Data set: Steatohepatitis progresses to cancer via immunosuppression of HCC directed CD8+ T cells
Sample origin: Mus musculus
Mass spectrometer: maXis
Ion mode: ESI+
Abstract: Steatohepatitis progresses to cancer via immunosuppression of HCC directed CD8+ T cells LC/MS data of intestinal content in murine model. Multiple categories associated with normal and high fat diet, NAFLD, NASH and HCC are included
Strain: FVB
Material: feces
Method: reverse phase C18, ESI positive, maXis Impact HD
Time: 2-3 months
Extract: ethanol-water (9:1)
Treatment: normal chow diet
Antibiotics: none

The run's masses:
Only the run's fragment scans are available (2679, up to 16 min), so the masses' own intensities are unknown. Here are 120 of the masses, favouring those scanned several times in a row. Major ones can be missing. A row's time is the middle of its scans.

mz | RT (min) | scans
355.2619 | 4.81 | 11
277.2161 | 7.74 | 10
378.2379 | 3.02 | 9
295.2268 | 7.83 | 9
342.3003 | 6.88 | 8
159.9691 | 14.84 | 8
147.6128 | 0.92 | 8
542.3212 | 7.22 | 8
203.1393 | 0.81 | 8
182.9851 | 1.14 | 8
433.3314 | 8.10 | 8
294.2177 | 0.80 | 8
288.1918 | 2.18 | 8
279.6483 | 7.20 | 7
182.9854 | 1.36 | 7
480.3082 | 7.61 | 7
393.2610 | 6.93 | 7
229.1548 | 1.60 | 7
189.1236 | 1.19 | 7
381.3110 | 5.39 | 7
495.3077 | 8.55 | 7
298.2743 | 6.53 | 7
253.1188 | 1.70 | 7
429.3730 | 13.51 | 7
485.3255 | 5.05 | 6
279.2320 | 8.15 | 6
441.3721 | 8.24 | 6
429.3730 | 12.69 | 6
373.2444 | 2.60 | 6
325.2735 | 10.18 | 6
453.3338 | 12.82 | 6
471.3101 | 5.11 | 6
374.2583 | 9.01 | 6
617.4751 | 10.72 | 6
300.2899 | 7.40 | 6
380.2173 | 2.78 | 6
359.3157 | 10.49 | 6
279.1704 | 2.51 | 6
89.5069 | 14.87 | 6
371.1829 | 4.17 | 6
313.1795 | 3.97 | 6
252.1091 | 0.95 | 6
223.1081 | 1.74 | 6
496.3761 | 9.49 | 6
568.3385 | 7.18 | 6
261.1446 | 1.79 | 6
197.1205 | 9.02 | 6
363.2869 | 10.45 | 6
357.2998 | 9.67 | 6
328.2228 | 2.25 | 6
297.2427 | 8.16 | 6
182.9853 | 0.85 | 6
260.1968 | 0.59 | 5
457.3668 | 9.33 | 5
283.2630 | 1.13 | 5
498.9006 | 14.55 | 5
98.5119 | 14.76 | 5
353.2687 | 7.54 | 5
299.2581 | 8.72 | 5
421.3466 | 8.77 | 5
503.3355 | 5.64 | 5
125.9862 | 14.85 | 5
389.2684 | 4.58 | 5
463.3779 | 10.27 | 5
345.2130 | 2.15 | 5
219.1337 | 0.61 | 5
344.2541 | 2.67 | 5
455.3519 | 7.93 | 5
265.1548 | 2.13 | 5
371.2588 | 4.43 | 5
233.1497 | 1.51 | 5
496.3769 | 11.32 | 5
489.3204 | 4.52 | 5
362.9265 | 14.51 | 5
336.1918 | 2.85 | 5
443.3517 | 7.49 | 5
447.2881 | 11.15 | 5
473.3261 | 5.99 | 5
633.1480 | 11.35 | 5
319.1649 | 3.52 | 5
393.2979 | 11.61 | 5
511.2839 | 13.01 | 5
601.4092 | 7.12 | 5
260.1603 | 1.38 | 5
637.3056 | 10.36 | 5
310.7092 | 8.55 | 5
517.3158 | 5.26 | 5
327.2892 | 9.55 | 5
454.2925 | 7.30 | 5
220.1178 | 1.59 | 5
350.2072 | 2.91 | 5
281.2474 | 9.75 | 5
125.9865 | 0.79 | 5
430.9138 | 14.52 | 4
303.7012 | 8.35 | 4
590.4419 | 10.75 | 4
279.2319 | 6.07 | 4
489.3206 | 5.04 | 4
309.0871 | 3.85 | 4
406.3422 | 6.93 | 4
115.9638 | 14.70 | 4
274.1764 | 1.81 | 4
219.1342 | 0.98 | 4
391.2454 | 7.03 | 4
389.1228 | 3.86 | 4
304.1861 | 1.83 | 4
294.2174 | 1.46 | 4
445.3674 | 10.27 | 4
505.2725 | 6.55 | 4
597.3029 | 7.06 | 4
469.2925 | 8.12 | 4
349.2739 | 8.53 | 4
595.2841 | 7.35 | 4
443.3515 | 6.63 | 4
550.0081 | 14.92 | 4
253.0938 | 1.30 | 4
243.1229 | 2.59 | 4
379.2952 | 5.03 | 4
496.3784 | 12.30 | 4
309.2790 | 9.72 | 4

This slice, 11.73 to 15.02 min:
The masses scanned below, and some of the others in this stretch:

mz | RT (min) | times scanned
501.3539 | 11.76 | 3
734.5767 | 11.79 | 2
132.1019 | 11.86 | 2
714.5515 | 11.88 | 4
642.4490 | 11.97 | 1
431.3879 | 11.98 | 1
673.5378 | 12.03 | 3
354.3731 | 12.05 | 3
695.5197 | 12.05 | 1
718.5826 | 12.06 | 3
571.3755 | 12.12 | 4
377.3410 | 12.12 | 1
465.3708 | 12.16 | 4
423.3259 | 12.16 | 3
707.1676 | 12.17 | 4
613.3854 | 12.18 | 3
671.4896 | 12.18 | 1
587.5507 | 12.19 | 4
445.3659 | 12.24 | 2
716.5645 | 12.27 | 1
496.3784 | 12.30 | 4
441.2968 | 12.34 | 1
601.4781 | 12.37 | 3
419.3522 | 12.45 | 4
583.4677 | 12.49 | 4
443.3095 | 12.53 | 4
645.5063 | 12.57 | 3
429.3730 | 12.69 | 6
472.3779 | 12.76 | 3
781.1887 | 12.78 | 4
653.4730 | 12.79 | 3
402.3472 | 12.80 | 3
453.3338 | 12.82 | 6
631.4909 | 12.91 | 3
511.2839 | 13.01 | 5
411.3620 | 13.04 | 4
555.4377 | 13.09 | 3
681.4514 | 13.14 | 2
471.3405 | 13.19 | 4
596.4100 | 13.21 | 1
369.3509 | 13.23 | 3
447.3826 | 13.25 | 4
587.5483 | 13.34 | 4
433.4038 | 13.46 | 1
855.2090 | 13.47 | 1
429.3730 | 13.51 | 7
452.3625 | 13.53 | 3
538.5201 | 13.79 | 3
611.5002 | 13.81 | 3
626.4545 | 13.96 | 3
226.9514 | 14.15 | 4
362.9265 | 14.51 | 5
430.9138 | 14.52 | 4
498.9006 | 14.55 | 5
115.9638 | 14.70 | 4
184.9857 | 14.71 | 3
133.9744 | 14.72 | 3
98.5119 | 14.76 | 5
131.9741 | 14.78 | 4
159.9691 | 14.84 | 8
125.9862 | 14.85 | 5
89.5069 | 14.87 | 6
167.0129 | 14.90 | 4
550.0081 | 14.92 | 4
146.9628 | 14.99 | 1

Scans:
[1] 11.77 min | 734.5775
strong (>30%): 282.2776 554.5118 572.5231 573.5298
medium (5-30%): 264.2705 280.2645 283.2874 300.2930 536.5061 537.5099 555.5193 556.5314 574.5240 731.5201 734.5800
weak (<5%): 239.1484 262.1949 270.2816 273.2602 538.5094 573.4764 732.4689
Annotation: C40H80NO10+; most likely C40H79NO10 as [M+H]+. No structure assigned.
Peak formulas, by exact mass: m/z 280.2645 C18H34NO+ | m/z 282.2776 C18H36NO+ | m/z 554.5118 C34H68NO4+ | m/z 556.5314 C34H70NO4+ | m/z 572.5231 C34H70NO5+ | m/z 734.5800 C40H80NO10+ precursor

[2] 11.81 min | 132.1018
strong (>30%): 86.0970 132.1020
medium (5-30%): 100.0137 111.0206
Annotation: C6H14NO2+; most likely C6H13NO2 as [M+H]+. No structure assigned.
Peak formulas, by exact mass: m/z 86.0970 C5H12N+ (loss of CH2O2) | m/z 132.1020 C6H14NO2+ precursor

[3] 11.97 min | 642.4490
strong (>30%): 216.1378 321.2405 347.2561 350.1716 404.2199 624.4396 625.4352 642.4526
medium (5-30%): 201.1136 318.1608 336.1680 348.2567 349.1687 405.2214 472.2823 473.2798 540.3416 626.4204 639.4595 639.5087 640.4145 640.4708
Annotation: Losses from the precursor: H2O to 624.4396.

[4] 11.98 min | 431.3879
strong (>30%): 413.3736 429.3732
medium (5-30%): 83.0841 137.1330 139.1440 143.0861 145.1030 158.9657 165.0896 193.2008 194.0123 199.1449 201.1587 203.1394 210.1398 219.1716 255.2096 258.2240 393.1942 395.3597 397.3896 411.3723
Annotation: Composition C29H51O2+; not identified further.

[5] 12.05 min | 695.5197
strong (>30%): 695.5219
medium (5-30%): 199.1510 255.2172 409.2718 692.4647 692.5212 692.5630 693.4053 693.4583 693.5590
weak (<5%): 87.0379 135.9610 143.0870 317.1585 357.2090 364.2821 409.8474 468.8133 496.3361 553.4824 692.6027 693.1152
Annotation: Tentative composition C42H72NaO6+. This ion alone may not settle the call.

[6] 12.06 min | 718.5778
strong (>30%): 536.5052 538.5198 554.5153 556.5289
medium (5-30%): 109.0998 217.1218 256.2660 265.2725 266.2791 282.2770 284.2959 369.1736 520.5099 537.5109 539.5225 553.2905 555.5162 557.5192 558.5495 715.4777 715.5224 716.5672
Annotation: A weak lead: PC O-32:1, C40H80NO7P, [M+H]+. A better scan would help confirm this.
Peak formulas, by exact mass: m/z 217.1218 C14H17O2+ | m/z 520.5099 C34H66NO2+ | m/z 536.5052 C34H66NO3+ | m/z 538.5198 C34H68NO3+ | m/z 554.5153 C34H68NO4+ | m/z 556.5289 C34H70NO4+

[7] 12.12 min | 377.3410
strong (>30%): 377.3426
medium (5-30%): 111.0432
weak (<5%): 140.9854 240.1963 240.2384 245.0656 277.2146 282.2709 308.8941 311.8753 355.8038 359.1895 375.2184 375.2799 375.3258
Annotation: C25H45O2+; most likely C25H44O2 as [M+H]+. No structure assigned.

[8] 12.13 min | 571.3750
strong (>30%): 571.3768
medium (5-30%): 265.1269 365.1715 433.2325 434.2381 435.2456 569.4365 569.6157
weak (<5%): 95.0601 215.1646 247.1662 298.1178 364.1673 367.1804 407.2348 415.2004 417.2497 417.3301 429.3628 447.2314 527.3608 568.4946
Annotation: Tentative composition C36H52NaO4+.

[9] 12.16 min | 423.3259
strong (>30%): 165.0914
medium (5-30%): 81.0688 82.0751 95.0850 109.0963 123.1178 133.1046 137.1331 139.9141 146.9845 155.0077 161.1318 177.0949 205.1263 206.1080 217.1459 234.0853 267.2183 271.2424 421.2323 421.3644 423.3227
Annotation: Composition C29H43O2+; not identified further.
Structure candidates, most likely first: 19% CC(C)=CCCC(C)=CC=CC(C)=CCCC1(C)CCc2c(C)c(O)c(C)c(C)c2O1 as [M+H]+ | 4% Vatiquinone, CC(C)=CCCC(C)=CCCC(C)=CCCC(C)(O)CCC1=C(C)C(=O)C(C)=C(C)C1=O as [M+H-H2O]+ | 77% other
Peak formulas, by exact mass: m/z 81.0688 C6H9+ | m/z 95.0850 C7H11+ | m/z 137.1331 C10H17+ | m/z 161.1318 C12H17+ | m/z 165.0914 C10H13O2+ | m/z 271.2424 C20H31+ | m/z 423.3227 C29H43O2+ precursor

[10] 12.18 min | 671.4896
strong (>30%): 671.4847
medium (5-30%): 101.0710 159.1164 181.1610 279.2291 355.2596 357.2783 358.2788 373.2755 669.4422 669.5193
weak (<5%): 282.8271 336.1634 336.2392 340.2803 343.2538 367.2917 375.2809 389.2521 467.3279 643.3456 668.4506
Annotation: By mass alone: 159.1164 C12H15+, 101.0710 C4H9N2O+.

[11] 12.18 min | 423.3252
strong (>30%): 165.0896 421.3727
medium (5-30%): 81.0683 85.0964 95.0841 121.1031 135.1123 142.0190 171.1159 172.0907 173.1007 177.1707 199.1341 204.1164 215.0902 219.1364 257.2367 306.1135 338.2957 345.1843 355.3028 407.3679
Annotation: Composition C29H43O2+; not identified further. A better scan would help confirm this.

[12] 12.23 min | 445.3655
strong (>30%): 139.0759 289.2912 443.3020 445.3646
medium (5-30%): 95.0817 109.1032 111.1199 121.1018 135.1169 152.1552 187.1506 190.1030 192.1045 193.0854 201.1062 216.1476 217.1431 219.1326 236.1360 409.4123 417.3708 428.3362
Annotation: Tentative composition C29H49O3+. A better scan would help confirm this. Some main peaks are unassigned, so the spectrum may be mixed.

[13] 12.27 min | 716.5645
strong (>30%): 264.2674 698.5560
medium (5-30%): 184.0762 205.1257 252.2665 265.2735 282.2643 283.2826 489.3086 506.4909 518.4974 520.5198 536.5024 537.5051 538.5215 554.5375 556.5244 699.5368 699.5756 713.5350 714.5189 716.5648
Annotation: C40H78NO9+; most likely C40H77NO9 as [M+H]+. No structure assigned. Class: Sphingolipids.
Peak formulas, by exact mass: m/z 184.0762 C12H10NO+ | m/z 264.2674 C18H34N+ | m/z 506.4909 C33H64NO2+ | m/z 536.5024 C34H66NO3+ | m/z 698.5560 C40H76NO8+ (loss of H2O) | m/z 699.5368 C40H75O9+ (loss of NH3) | m/z 716.5648 C40H78NO9+ precursor

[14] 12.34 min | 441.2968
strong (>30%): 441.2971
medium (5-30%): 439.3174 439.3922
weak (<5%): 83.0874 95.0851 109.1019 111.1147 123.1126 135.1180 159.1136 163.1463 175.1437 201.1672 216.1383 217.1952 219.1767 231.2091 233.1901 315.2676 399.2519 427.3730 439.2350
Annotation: Tentative composition C26H42NaO4+.

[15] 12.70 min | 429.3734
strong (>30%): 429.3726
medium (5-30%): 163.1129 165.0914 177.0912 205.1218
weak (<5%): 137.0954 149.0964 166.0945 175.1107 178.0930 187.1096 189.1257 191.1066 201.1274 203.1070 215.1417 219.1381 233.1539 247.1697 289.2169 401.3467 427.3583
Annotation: Composition C29H49O2+; not identified further. Class: Prenol lipids.
Peak formulas, by exact mass: m/z 137.0954 C9H13O+ | m/z 149.0964 C10H13O+ | m/z 165.0914 C10H13O2+ | m/z 175.1107 C12H15O+ | m/z 177.0912 C11H13O2+ | m/z 191.1066 C12H15O2+ | m/z 201.1274 C14H17O+ | m/z 205.1218 C13H17O2+ | m/z 219.1381 C14H19O2+ | m/z 233.1539 C15H21O2+ | m/z 247.1697 C16H23O2+ | m/z 289.2169 C19H29O2+ | m/z 429.3726 C29H49O2+ precursor

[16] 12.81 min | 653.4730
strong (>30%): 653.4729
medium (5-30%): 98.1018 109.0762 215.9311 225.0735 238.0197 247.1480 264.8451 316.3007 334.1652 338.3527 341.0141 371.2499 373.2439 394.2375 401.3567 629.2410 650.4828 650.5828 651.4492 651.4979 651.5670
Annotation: By mass alone: 109.0762 C6H9N2+.

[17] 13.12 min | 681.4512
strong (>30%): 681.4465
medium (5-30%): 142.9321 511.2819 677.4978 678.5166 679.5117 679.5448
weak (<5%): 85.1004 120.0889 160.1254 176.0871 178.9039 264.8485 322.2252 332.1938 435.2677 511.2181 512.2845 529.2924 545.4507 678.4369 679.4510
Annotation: By mass alone: 85.1004 C6H13+.

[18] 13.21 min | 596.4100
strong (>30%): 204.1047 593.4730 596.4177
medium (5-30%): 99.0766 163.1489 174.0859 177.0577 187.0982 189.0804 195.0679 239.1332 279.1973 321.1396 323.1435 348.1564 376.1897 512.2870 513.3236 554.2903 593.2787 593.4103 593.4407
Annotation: No annotation.

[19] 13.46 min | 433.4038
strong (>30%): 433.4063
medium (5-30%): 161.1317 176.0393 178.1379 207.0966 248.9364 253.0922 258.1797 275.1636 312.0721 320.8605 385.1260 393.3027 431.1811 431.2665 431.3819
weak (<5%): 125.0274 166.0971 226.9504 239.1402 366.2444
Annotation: By mass alone: 166.0971 C8H12N3O+, 161.1317 C12H17+.

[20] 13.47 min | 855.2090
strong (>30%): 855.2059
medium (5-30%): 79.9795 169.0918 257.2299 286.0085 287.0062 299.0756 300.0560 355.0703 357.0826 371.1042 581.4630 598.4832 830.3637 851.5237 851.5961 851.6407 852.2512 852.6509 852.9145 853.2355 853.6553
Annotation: Tentative composition C42H40NaO18+.

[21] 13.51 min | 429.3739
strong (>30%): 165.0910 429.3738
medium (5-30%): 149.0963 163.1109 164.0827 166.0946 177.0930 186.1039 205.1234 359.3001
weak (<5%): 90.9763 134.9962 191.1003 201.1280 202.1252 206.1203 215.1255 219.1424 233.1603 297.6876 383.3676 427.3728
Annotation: Composition C29H49O2+; not identified further.
Peak formulas, by exact mass: m/z 149.0963 C10H13O+ | m/z 163.1109 C11H15O+ | m/z 164.0827 C10H12O2+• | m/z 165.0910 C10H13O2+ | m/z 201.1280 C14H17O+ | m/z 383.3676 C28H47+ (loss of CH2O2) | m/z 429.3738 C29H49O2+ precursor

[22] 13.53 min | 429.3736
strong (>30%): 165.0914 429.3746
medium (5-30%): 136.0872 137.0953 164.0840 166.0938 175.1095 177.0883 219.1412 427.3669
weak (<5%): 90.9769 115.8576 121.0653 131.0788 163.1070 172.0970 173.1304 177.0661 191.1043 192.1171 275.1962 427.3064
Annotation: Composition C29H49O2+; not identified further.
Peak formulas, by exact mass: m/z 121.0653 C8H9O+ | m/z 137.0953 C9H13O+ | m/z 165.0914 C10H13O2+ | m/z 429.3746 C29H49O2+ precursor

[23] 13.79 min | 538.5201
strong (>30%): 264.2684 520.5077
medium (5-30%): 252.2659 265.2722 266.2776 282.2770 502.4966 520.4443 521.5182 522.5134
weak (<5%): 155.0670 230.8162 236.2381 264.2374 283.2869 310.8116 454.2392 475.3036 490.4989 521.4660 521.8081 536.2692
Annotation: [M+H]+ of Cer 18:1;O2/16:0, C34H67NO3 (rule-based lipid annotation). Double-bond positions are not determined.
Peak formulas, by exact mass: m/z 264.2684 C18H34N+ | m/z 502.4966 C34H64NO+ (loss of 2 H2O) | m/z 520.5077 C34H66NO2+ (loss of H2O)

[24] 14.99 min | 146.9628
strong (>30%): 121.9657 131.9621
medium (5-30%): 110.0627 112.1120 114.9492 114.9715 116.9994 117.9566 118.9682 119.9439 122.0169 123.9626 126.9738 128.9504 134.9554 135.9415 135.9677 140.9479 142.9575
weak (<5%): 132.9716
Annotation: Reads as inorganic or metal-containing ion.

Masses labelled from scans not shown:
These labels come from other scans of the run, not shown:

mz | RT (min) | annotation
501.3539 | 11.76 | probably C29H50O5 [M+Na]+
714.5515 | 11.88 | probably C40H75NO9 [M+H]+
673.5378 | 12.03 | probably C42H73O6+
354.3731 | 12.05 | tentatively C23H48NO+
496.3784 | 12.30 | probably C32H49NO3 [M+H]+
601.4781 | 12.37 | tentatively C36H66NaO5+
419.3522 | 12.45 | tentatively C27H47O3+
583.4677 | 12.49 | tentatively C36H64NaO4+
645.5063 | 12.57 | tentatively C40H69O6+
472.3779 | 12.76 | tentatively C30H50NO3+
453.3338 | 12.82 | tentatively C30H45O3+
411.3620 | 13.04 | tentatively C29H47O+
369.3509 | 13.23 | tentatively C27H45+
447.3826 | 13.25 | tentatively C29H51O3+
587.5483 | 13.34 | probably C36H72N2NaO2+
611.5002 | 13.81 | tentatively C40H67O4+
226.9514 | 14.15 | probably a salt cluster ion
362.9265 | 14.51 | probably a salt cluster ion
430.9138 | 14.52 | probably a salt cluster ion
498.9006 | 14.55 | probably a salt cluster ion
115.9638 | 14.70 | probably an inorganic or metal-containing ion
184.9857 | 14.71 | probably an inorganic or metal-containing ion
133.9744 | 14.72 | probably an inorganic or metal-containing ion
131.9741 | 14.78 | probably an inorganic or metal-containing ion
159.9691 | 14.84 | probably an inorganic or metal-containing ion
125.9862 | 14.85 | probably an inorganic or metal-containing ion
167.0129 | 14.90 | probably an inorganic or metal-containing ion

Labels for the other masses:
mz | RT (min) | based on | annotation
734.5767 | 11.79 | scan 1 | probably C40H79NO10 [M+H]+
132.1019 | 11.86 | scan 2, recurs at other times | probably C6H13NO2 [M+H]+ (perhaps background, or a peak's tail)
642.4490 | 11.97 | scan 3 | not assigned
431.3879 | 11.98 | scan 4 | probably C29H51O2+
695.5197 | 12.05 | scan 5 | tentatively C42H72NaO6+
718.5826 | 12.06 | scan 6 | tentatively PC O-32:1, C40H80NO7P [M+H]+
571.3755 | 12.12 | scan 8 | tentatively C36H52NaO4+
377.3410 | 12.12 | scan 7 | probably C25H44O2 [M+H]+
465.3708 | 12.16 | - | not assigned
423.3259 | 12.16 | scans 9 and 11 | C29H43O2+
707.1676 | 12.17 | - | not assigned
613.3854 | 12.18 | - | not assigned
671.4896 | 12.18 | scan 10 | not assigned
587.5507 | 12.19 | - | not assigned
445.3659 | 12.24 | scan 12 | tentatively C29H49O3+ (the spectrum may be mixed)
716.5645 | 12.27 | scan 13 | probably C40H77NO9 [M+H]+
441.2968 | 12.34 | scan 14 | tentatively C26H42NaO4+
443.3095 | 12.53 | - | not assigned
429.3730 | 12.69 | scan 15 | C29H49O2+
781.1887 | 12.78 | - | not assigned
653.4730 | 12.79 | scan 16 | not assigned
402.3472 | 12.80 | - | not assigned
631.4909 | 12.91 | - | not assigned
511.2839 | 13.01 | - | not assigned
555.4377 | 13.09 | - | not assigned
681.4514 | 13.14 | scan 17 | not assigned
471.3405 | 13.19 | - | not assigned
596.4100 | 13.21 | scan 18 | not assigned
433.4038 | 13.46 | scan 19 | not assigned
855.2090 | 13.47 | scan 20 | tentatively C42H40NaO18+
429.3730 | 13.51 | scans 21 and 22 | C29H49O2+
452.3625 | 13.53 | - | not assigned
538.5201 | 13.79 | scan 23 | Cer 18:1;O2/16:0, C34H67NO3 [M+H]+
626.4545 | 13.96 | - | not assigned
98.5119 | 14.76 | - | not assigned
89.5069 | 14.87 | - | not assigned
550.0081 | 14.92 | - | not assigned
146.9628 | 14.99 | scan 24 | probably an inorganic or metal-containing ion